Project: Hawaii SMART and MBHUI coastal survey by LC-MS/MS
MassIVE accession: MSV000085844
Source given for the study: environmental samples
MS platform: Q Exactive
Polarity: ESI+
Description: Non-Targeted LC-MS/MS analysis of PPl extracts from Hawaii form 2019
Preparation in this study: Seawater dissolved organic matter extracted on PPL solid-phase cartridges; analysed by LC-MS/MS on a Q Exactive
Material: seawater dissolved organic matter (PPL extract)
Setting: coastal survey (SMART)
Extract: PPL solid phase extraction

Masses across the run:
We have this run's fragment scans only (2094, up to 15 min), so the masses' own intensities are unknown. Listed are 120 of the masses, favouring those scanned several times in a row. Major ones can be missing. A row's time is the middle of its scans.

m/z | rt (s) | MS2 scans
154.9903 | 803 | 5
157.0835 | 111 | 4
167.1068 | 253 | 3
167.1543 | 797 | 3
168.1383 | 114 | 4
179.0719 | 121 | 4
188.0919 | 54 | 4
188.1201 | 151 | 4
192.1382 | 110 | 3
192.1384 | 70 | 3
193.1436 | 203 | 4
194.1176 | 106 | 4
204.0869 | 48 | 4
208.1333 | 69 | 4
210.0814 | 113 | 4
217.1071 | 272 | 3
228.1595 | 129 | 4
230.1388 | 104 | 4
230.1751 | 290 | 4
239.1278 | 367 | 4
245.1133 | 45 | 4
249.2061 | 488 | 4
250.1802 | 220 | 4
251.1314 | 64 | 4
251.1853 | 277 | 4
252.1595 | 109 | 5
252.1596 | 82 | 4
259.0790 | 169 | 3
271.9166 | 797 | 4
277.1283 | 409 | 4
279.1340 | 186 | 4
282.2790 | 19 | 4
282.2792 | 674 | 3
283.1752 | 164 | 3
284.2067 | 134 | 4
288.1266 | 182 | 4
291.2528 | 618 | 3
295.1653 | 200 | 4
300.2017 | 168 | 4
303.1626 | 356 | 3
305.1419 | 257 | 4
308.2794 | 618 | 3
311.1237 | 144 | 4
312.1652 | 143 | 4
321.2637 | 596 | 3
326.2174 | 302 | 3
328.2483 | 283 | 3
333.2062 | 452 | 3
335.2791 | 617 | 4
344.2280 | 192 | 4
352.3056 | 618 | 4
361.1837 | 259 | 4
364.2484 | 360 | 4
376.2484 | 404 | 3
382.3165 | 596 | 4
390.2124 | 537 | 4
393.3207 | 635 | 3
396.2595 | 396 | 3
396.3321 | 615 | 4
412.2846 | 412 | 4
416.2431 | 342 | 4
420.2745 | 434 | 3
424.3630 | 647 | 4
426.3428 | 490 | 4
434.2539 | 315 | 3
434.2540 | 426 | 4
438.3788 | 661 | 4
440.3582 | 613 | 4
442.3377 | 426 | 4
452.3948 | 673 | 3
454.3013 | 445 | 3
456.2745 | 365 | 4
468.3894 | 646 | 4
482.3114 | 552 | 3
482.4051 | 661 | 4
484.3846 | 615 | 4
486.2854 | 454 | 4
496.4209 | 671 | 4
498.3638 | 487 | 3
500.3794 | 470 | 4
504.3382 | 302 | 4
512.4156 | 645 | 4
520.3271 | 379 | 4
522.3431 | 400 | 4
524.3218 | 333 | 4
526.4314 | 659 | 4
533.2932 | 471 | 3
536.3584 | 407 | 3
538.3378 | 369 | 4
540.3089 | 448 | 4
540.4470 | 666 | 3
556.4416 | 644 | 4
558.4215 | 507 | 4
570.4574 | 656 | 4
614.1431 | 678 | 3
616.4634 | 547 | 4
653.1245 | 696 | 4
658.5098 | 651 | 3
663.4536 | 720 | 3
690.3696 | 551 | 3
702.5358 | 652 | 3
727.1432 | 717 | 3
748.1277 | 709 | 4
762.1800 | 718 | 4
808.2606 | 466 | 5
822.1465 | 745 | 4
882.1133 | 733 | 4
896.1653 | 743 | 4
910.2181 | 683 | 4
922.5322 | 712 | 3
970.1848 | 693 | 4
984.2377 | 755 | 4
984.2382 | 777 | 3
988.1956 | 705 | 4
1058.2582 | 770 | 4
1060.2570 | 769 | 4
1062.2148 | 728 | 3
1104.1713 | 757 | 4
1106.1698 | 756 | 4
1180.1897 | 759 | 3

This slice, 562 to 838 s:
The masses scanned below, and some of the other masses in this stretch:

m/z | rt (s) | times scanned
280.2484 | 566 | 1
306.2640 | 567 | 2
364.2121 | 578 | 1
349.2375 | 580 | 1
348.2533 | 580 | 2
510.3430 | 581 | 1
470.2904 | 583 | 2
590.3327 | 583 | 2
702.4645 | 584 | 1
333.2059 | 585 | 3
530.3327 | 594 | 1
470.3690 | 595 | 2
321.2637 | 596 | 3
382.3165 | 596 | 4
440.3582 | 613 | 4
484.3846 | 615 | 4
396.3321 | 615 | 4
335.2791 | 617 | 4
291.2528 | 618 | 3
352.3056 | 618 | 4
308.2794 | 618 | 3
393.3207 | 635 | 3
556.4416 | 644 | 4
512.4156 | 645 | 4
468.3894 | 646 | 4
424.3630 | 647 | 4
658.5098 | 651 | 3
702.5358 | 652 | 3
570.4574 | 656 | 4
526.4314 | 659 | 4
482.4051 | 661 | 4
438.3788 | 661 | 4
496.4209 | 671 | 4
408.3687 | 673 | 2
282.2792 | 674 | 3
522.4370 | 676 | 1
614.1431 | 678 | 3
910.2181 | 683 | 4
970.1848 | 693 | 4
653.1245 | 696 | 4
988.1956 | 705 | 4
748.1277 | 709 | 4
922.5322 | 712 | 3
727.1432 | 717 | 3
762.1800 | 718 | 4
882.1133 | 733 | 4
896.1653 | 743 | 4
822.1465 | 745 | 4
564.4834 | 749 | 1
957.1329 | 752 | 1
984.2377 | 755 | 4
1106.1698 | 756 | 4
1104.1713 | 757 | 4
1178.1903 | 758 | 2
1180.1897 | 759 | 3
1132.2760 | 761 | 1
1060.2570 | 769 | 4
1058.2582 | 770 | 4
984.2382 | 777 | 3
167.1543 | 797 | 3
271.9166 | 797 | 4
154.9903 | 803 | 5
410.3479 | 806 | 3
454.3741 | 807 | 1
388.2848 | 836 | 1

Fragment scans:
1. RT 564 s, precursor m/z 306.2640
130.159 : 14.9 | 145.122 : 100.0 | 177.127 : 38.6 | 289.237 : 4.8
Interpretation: Composition C16H36NO4+; not identified further. Another ion of the same compound would help confirm this. Estimated probability 0.97.
Fragment ions: 289.237 = C16H33O4+ (NH3 lost); 145.122 = C8H17O2+ (C8H19NO2 lost); 130.159 = C8H20N+ (C8H16O4 lost)

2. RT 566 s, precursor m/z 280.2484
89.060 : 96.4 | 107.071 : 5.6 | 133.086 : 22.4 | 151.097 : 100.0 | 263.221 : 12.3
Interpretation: Ion C14H34NO4+, likely [M+NH4]+ of C14H30O4; structure open. Estimated probability 0.99.
Fragment ions: 263.221 = C14H31O4+ (NH3 lost); 151.097 = C6H15O4+ (C8H19N lost); 107.071 = C4H11O3+ (C10H23NO lost)
Structure candidates for C14H30O4 [M+NH4]+, most likely first: 2-[2-(2-octoxyethoxy)ethoxy]ethanol, CCCCCCCCOCCOCCOCCO, p=43%; none of these, p=57%

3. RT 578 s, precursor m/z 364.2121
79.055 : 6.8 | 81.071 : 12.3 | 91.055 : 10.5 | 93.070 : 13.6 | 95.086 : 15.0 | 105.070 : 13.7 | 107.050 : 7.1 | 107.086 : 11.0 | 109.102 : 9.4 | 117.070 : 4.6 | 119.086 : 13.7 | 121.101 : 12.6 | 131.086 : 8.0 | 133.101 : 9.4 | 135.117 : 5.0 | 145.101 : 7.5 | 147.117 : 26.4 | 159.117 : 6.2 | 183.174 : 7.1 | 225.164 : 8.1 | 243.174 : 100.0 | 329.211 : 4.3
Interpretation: Composition C20H30NO5+; not identified further. Estimated probability 1.00.
Fragment ions: 243.174 = C17H23O+ (C3H7NO4 lost); 225.164 = C17H21+ (C3H9NO5 lost); 183.174 = C12H23O+ (C8H7NO4 lost); 159.117 = C12H15+; 147.117 = C11H15+; 145.101 = C11H13+; 135.117 = C10H15+; 133.101 = C10H13+; 131.086 = C10H11+; 121.101 = C9H13+; 119.086 = C9H11+; 117.070 = C9H9+; 109.102 = C8H13+; 107.086 = C8H11+; 107.050 = C7H7O+; 105.070 = C8H9+; 95.086 = C7H11+; 93.070 = C7H9+; 91.055 = C7H7+; 81.071 = C6H9+; 79.055 = C6H7+

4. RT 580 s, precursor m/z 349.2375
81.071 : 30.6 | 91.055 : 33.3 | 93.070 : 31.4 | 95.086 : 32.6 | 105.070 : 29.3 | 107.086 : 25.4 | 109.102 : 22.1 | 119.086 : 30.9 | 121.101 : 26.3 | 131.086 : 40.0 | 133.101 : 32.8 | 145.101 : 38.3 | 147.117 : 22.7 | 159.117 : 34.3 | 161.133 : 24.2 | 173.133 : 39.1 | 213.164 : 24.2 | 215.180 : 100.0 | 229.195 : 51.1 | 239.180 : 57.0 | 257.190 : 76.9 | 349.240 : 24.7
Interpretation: Composition C21H33O4+; not identified further. Estimated probability 1.00.
Fragment ions: 349.240 = precursor; 257.190 = C18H25O+ (C3H8O3 lost); 239.180 = C18H23+; 229.195 = C17H25+ (C4H8O4 lost); 215.180 = C16H23+ (C5H10O4 lost); 213.164 = C16H21+ (C5H12O4 lost); 173.133 = C13H17+ (C8H16O4 lost); 161.133 = C12H17+ (C9H16O4 lost); 159.117 = C12H15+ (C9H18O4 lost); 147.117 = C11H15+; 145.101 = C11H13+; 133.101 = C10H13+; 131.086 = C10H11+; 121.101 = C9H13+; 119.086 = C9H11+; 109.102 = C8H13+; 107.086 = C8H11+; 105.070 = C8H9+; 95.086 = C7H11+; 93.070 = C7H9+; 91.055 = C7H7+; 81.071 = C6H9+

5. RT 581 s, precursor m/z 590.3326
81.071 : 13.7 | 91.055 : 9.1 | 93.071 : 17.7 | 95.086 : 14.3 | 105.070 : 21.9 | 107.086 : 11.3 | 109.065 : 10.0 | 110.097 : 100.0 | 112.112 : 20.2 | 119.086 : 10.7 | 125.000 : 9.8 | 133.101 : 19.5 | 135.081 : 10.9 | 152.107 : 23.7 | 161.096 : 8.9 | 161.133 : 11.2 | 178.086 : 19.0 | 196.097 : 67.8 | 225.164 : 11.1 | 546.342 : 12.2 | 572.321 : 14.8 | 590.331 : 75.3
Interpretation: Level 4: C32H48NO9+.
Fragment ions: 590.331 = precursor; 572.321 = C32H46NO8+ (H2O lost); 225.164 = C17H21+; 196.097 = C10H14NO3+; 178.086 = C10H12NO2+; 161.133 = C12H17+; 161.096 = C11H13O+; 152.107 = C9H14NO+; 135.081 = C9H11O+; 133.101 = C10H13+; 119.086 = C9H11+; 112.112 = C7H14N+; 110.097 = C7H12N+; 109.065 = C7H9O+; 107.086 = C8H11+; 105.070 = C8H9+; 95.086 = C7H11+; 93.071 = C7H9+; 91.055 = C7H7+; 81.071 = C6H9+

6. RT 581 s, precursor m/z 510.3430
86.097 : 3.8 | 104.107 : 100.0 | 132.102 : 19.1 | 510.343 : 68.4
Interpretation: Composition C28H48NO7+; not identified further. Estimated probability 0.91. Likely class: Fatty Acyls.
Fragment ions: 510.343 = precursor; 132.102 = C6H14NO2+; 104.107 = C5H14NO+

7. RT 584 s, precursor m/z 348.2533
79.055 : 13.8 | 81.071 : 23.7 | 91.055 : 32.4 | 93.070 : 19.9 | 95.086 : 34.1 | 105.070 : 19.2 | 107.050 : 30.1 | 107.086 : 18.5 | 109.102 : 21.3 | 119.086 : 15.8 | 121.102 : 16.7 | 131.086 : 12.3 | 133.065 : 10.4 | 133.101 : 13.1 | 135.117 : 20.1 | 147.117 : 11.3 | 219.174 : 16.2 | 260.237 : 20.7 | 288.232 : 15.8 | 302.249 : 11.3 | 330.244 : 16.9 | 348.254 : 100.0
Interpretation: Composition C21H34NO3+; not identified further. Estimated probability 1.00.
Fragment ions: 348.254 = precursor; 330.244 = C21H32NO2+ (H2O lost); 302.249 = C20H32NO+ (CH2O2 lost); 288.232 = C19H30NO+ (C2H4O2 lost); 260.237 = C18H30N+ (C3H4O3 lost); 219.174 = C15H23O+ (C6H11NO2 lost); 147.117 = C11H15+; 135.117 = C10H15+; 133.101 = C10H13+; 133.065 = C9H9O+; 131.086 = C10H11+; 121.102 = C9H13+; 119.086 = C9H11+; 109.102 = C8H13+; 107.086 = C8H11+; 107.050 = C7H7O+; 105.070 = C8H9+; 95.086 = C7H11+; 93.070 = C7H9+; 91.055 = C7H7+; 81.071 = C6H9+; 79.055 = C6H7+

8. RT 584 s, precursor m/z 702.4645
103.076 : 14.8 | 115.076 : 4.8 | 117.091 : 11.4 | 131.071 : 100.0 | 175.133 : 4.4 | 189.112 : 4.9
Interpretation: Ion C33H68NO14+, likely [M+NH4]+ of C33H64O14; structure open. Estimated probability 0.90.
Fragment ions: 189.112 = C9H17O4+; 175.133 = C9H19O3+; 131.071 = C6H11O3+; 117.091 = C6H13O2+; 115.076 = C6H11O2+; 103.076 = C5H11O2+

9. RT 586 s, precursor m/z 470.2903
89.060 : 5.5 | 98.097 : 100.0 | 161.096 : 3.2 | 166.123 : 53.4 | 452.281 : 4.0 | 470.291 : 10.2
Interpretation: Ion formula probably C28H40NO5+. Estimated probability 0.58.
Fragment ions: 470.291 = precursor; 166.123 = C10H16NO+; 98.097 = C6H12N+

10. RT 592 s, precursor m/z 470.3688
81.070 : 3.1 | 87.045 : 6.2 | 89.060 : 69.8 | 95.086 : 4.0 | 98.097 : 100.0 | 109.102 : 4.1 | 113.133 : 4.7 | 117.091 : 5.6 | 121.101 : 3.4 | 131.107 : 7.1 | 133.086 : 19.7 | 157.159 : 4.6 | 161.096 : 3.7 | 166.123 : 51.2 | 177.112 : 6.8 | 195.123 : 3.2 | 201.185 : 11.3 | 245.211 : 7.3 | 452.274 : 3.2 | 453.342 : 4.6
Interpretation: Composition C23H52NO8+; not identified further. Estimated probability 0.98.
Fragment ions: 453.342 = C23H49O8+ (NH3 lost); 245.211 = C14H29O3+; 201.185 = C12H25O2+; 177.112 = C8H17O4+; 166.123 = C10H16NO+; 157.159 = C10H21O+; 133.086 = C6H13O3+; 131.107 = C7H15O2+; 117.091 = C6H13O2+; 113.133 = C8H17+; 109.102 = C8H13+; 95.086 = C7H11+; 89.060 = C4H9O2+; 87.045 = C4H7O2+

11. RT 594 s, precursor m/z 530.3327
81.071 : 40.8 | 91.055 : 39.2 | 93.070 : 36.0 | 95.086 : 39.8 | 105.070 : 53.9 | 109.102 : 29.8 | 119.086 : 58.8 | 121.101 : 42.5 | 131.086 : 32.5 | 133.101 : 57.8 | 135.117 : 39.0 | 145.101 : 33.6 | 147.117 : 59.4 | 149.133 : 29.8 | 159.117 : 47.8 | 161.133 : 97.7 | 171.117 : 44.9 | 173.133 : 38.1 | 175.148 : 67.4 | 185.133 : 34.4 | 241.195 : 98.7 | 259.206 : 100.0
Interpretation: Ion C27H48NO9+, likely [M+NH4]+ of C27H44O9; structure open. Estimated probability 0.97.
Fragment ions: 259.206 = C18H27O+; 241.195 = C18H25+; 185.133 = C14H17+; 175.148 = C13H19+; 173.133 = C13H17+; 171.117 = C13H15+; 161.133 = C12H17+; 159.117 = C12H15+; 149.133 = C11H17+; 147.117 = C11H15+; 145.101 = C11H13+; 135.117 = C10H15+; 133.101 = C10H13+; 131.086 = C10H11+; 121.101 = C9H13+; 119.086 = C9H11+; 109.102 = C8H13+; 105.070 = C8H9+; 95.086 = C7H11+; 93.070 = C7H9+; 91.055 = C7H7+; 81.071 = C6H9+

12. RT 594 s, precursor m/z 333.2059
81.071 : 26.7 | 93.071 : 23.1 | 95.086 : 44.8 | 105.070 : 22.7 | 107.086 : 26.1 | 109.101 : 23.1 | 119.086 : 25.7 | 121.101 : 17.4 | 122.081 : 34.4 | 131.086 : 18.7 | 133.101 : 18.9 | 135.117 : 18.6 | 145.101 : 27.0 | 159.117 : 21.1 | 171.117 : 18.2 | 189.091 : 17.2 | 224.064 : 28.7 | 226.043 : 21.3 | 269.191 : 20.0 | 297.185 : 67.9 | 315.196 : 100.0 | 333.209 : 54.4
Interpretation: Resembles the [M+H-H2O]+ spectrum of 12,15-dihydroxy-7-methyl-8-oxabicyclo[11.3.0]hexadeca-2,10-dien-9-one (CC1CCCC=CC2CC(O)CC2C(O)C=CC(=O)O1, m/z 263.1642); the precursor differs by +C4H6O. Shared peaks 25, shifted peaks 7. That gives C20H29O4+. The link is tentative.
Fragment ions: 333.209 = precursor; 315.196 = C20H27O3+ (H2O lost); 297.185 = C20H25O2+ (2 H2O lost); 269.191 = C19H25O+ (CH2O2 + H2O lost); 189.091 = C12H13O2+ (C8H16O2 lost); 171.117 = C13H15+ (C7H14O4 lost); 159.117 = C12H15+ (C8H14O4 lost); 145.101 = C11H13+ (C9H16O4 lost); 135.117 = C10H15+ (C10H14O4 lost); 133.101 = C10H13+; 131.086 = C10H11+; 121.101 = C9H13+; 119.086 = C9H11+; 109.101 = C8H13+; 107.086 = C8H11+; 105.070 = C8H9+; 95.086 = C7H11+; 93.071 = C7H9+; 81.071 = C6H9+

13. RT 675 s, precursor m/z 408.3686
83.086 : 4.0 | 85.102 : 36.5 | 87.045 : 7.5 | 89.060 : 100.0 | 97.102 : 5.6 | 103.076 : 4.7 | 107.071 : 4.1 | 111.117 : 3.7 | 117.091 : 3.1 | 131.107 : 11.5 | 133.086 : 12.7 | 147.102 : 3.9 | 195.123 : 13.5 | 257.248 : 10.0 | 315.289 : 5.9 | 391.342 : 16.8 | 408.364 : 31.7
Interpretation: Ion C22H50NO5+, likely [M+NH4]+ of C22H46O5; structure open. Estimated probability 0.99.
Fragment ions: 391.342 = C22H47O5+ (NH3 lost); 315.289 = C19H39O3+; 195.123 = C8H19O5+; 131.107 = C7H15O2+; 107.071 = C4H11O3+; 103.076 = C5H11O2+; 97.102 = C7H13+; 87.045 = C4H7O2+; 85.102 = C6H13+; 83.086 = C6H11+
Structure candidates for C22H46O5 [M+NH4]+, most likely first: CCCCCCCCCCCCOCCOCCOCC(C)OCC(C)O (in silico), p=5%; 2-[2-[2-(2-tetradecoxyethoxy)ethoxy]ethoxy]ethanol, CCCCCCCCCCCCCCOCCOCCOCCOCCO, p=5%; none of these, p=90%

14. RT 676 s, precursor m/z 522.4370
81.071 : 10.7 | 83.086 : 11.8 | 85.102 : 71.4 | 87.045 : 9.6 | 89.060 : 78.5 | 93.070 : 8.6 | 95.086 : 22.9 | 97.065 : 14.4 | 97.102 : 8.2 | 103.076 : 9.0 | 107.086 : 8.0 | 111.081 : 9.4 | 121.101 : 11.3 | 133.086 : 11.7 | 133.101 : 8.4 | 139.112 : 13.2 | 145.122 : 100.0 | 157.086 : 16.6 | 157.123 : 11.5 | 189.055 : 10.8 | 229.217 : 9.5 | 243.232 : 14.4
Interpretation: Composition C28H60NO7+; not identified further. Another ion of the same compound would help confirm this. Estimated probability 0.93.
Fragment ions: 243.232 = C15H31O2+; 229.217 = C14H29O2+; 157.123 = C9H17O2+; 157.086 = C8H13O3+; 145.122 = C8H17O2+; 139.112 = C9H15O+; 133.101 = C10H13+; 121.101 = C9H13+; 111.081 = C7H11O+; 107.086 = C8H11+; 103.076 = C5H11O2+; 97.102 = C7H13+; 97.065 = C6H9O+; 95.086 = C7H11+; 93.070 = C7H9+; 87.045 = C4H7O2+; 85.102 = C6H13+; 83.086 = C6H11+; 81.071 = C6H9+

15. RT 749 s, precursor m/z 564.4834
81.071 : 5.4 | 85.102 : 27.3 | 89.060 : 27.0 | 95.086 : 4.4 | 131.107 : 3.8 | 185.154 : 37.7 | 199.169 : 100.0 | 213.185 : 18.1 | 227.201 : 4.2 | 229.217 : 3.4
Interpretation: Ranked ion formulas (unconfirmed): C31H66NO7+, score 0.74. If right, neutral C31H62O7, [M+NH4]+. Assuming C31H66NO7+: peaks explained: 227.201 C14H27O2+, 213.185 C13H25O2+, 199.169 C12H23O2+, 185.154 C11H21O2+, 95.086 C7H11+, 85.102 C6H13+, 81.071 C6H9+.

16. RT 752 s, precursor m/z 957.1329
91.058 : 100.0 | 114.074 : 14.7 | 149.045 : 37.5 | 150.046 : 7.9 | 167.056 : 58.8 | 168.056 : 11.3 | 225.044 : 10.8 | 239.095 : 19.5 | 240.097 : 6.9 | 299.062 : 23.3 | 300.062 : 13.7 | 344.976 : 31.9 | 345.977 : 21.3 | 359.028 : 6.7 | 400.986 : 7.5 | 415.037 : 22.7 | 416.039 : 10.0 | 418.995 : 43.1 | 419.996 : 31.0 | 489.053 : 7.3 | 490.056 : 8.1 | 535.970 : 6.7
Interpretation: Low-mass fragments fit 168.056 C10H6N3+, 149.045 C5H9O5+.

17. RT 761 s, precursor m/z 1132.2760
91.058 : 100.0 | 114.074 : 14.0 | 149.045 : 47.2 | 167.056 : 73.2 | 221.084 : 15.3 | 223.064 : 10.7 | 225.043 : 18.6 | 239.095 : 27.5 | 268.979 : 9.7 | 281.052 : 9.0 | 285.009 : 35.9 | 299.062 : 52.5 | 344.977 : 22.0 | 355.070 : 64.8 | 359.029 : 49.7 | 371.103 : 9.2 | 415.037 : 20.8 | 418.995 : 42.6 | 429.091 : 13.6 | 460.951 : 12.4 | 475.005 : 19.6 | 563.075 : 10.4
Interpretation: Reads as siloxane background ion. Estimated probability 0.95.

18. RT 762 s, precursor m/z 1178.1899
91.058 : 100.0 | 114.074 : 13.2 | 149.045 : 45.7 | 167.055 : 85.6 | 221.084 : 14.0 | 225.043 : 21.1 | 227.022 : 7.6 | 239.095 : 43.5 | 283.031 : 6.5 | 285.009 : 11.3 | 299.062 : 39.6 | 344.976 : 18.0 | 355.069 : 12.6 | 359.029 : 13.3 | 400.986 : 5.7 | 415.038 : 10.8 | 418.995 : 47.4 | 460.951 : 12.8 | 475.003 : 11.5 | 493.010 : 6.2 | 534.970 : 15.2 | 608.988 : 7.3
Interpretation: Reads as siloxane background ion. Estimated probability 0.95.

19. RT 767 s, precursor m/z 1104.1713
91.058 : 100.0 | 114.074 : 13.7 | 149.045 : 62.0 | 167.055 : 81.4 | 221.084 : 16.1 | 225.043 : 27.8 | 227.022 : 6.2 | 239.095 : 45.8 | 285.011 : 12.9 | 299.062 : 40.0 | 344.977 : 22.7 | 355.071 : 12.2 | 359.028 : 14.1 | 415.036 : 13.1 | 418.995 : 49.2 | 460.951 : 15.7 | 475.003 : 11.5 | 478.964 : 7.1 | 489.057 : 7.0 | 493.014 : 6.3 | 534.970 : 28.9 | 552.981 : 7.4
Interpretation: Reads as siloxane background ion. Estimated probability 0.95.

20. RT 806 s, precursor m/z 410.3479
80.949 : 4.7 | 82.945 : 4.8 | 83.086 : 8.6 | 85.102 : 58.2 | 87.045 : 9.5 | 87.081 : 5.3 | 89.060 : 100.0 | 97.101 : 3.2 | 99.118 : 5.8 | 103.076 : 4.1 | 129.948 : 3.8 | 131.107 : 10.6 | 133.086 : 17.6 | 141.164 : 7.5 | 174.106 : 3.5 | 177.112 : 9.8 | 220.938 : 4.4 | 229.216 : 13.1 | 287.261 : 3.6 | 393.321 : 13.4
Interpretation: [M+NH4]+ of C21H44O6; a weak lead is 2-[2-[2-[2-(2-undecoxyethoxy)ethoxy]ethoxy]ethoxy]ethanol, CCCCCCCCCCCOCCOCCOCCOCCOCCO or something close to it. Estimated probability 0.51. Likely class: Organooxygen compounds.
Fragment ions: 393.321 = C21H45O6+ (NH3 lost); 141.164 = C10H21+; 131.107 = C7H15O2+; 103.076 = C5H11O2+; 99.118 = C7H15+; 87.081 = C5H11O+; 87.045 = C4H7O2+; 85.102 = C6H13+; 83.086 = C6H11+

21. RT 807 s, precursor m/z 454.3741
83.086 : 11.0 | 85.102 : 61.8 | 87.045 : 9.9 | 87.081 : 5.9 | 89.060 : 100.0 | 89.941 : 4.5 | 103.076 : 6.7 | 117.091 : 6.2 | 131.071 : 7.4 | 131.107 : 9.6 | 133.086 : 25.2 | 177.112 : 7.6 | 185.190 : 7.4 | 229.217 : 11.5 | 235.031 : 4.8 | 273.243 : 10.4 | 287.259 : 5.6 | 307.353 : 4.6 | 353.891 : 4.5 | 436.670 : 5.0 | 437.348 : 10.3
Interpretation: [M+NH4]+ of C23H48O7; a weak lead is CCCCCCCCCCCOCCOCCOCCOCCOCCOCCO or something close to it. Estimated probability 0.51.
Fragment ions: 437.348 = C23H49O7+ (NH3 lost); 229.217 = C14H29O2+; 185.190 = C12H25O+; 133.086 = C6H13O3+; 131.107 = C7H15O2+; 131.071 = C6H11O3+; 117.091 = C6H13O2+; 103.076 = C5H11O2+; 89.060 = C4H9O2+; 87.081 = C5H11O+; 87.045 = C4H7O2+; 85.102 = C6H13+; 83.086 = C6H11+

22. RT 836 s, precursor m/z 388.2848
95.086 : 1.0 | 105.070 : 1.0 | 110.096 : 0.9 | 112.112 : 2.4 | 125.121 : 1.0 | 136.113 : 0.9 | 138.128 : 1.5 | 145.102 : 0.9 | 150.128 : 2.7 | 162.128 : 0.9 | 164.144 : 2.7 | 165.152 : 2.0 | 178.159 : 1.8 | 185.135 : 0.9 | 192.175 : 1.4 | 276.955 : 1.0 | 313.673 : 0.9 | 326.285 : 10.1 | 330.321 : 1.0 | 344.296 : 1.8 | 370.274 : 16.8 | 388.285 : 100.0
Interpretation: Composition C24H38NO3+; not identified further. Estimated probability 0.98.
Fragment ions: 388.285 = precursor; 344.296 = C23H38NO+ (CO2 lost); 326.285 = C23H36N+ (CH2O3 lost); 192.175 = C13H22N+ (C11H16O3 lost); 178.159 = C12H20N+; 164.144 = C11H18N+; 162.128 = C11H16N+; 150.128 = C10H16N+; 145.102 = C11H13+; 138.128 = C9H16N+; 136.113 = C9H14N+; 112.112 = C7H14N+; 110.096 = C7H12N+; 105.070 = C8H9+; 95.086 = C7H11+

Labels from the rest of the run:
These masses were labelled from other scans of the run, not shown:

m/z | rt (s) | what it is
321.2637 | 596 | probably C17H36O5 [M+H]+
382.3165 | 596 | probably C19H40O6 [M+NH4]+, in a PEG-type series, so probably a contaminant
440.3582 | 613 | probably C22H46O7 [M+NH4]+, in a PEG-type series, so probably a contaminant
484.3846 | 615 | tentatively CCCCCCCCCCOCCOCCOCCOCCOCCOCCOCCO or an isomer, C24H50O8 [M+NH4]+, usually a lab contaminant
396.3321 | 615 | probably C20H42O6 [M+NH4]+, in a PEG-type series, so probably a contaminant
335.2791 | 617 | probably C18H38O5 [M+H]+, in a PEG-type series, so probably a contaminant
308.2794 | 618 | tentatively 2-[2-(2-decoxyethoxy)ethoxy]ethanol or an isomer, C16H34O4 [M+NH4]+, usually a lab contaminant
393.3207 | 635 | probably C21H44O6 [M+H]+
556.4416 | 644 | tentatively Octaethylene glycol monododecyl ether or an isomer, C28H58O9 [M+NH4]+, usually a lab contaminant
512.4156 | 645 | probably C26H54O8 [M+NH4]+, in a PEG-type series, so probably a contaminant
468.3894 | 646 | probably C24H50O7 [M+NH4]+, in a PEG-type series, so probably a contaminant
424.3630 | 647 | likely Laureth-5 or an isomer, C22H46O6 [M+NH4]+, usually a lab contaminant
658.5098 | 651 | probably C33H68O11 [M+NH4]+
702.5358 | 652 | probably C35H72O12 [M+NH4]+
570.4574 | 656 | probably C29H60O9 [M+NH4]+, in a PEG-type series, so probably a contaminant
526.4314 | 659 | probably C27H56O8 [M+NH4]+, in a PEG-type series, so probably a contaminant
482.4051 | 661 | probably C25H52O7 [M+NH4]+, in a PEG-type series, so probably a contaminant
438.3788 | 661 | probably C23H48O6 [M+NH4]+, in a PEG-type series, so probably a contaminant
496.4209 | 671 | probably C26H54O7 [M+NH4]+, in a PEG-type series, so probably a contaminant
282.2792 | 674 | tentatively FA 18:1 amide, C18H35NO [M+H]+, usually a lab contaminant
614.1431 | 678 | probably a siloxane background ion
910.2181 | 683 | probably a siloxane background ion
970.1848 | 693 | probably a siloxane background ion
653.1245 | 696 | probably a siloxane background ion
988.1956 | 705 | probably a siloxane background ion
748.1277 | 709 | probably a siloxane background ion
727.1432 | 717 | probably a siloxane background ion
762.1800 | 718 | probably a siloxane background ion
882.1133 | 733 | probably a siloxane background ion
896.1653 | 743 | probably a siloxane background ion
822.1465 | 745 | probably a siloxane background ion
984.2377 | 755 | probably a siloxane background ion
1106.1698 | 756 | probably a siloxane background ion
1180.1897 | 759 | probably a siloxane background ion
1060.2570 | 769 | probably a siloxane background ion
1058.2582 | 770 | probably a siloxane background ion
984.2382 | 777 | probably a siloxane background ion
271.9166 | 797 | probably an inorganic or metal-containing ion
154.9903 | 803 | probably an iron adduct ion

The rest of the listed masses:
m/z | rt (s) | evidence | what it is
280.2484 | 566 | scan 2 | probably C14H30O4 [M+NH4]+
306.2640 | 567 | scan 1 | probably C16H36NO4+
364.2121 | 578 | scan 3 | C20H30NO5+
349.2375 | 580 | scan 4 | C21H33O4+
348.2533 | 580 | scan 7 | C21H34NO3+
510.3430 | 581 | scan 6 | C28H48NO7+
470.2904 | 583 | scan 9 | tentatively C28H40NO5+
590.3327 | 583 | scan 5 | C32H48NO9+
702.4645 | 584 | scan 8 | probably C33H64O14 [M+NH4]+
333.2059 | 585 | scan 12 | C20H29O4+
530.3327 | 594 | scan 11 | probably C27H44O9 [M+NH4]+
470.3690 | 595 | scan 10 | C23H52NO8+, in a PEG-type series, so probably a contaminant
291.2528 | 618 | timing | probably [M+H]+ of the molecule that gives 308.2794 (tentatively 2-[2-(2-decoxyethoxy)ethoxy]ethanol or an isomer), usually a lab contaminant
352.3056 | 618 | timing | probably [M+NH4]+ of the molecule that gives 335.2791 (C18H38O5), in a PEG-type series, so probably a contaminant
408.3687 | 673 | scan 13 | probably C22H46O5 [M+NH4]+, in a PEG-type series, so probably a contaminant
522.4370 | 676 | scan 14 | probably C28H60NO7+
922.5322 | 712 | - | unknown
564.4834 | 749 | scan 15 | unknown
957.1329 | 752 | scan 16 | unknown
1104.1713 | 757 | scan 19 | probably a siloxane background ion
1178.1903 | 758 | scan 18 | probably a siloxane background ion
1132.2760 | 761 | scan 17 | probably a siloxane background ion
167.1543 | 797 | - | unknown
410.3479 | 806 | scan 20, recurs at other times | tentatively 2-[2-[2-[2-(2-undecoxyethoxy)ethoxy]ethoxy]ethoxy]ethanol or an isomer, C21H44O6 [M+NH4]+, usually a lab contaminant (perhaps background, or a peak's tail)
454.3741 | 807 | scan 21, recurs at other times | tentatively CCCCCCCCCCCOCCOCCOCCOCCOCCOCCO or an isomer, C23H48O7 [M+NH4]+, usually a lab contaminant (perhaps background, or a peak's tail)
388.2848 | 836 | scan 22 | C24H38NO3+

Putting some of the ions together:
- At 617 s, 2 masses probably come from one molecule, C18H38O5, in a PEG-type series, so probably a contaminant: 335.2791 [M+H]+ and 352.3056 [M+NH4]+.
- At 618 s, 2 masses probably come from one molecule, tentatively 2-[2-(2-decoxyethoxy)ethoxy]ethanol or an isomer (C16H34O4), usually a lab contaminant: 308.2794 [M+NH4]+ and 291.2528 [M+H]+.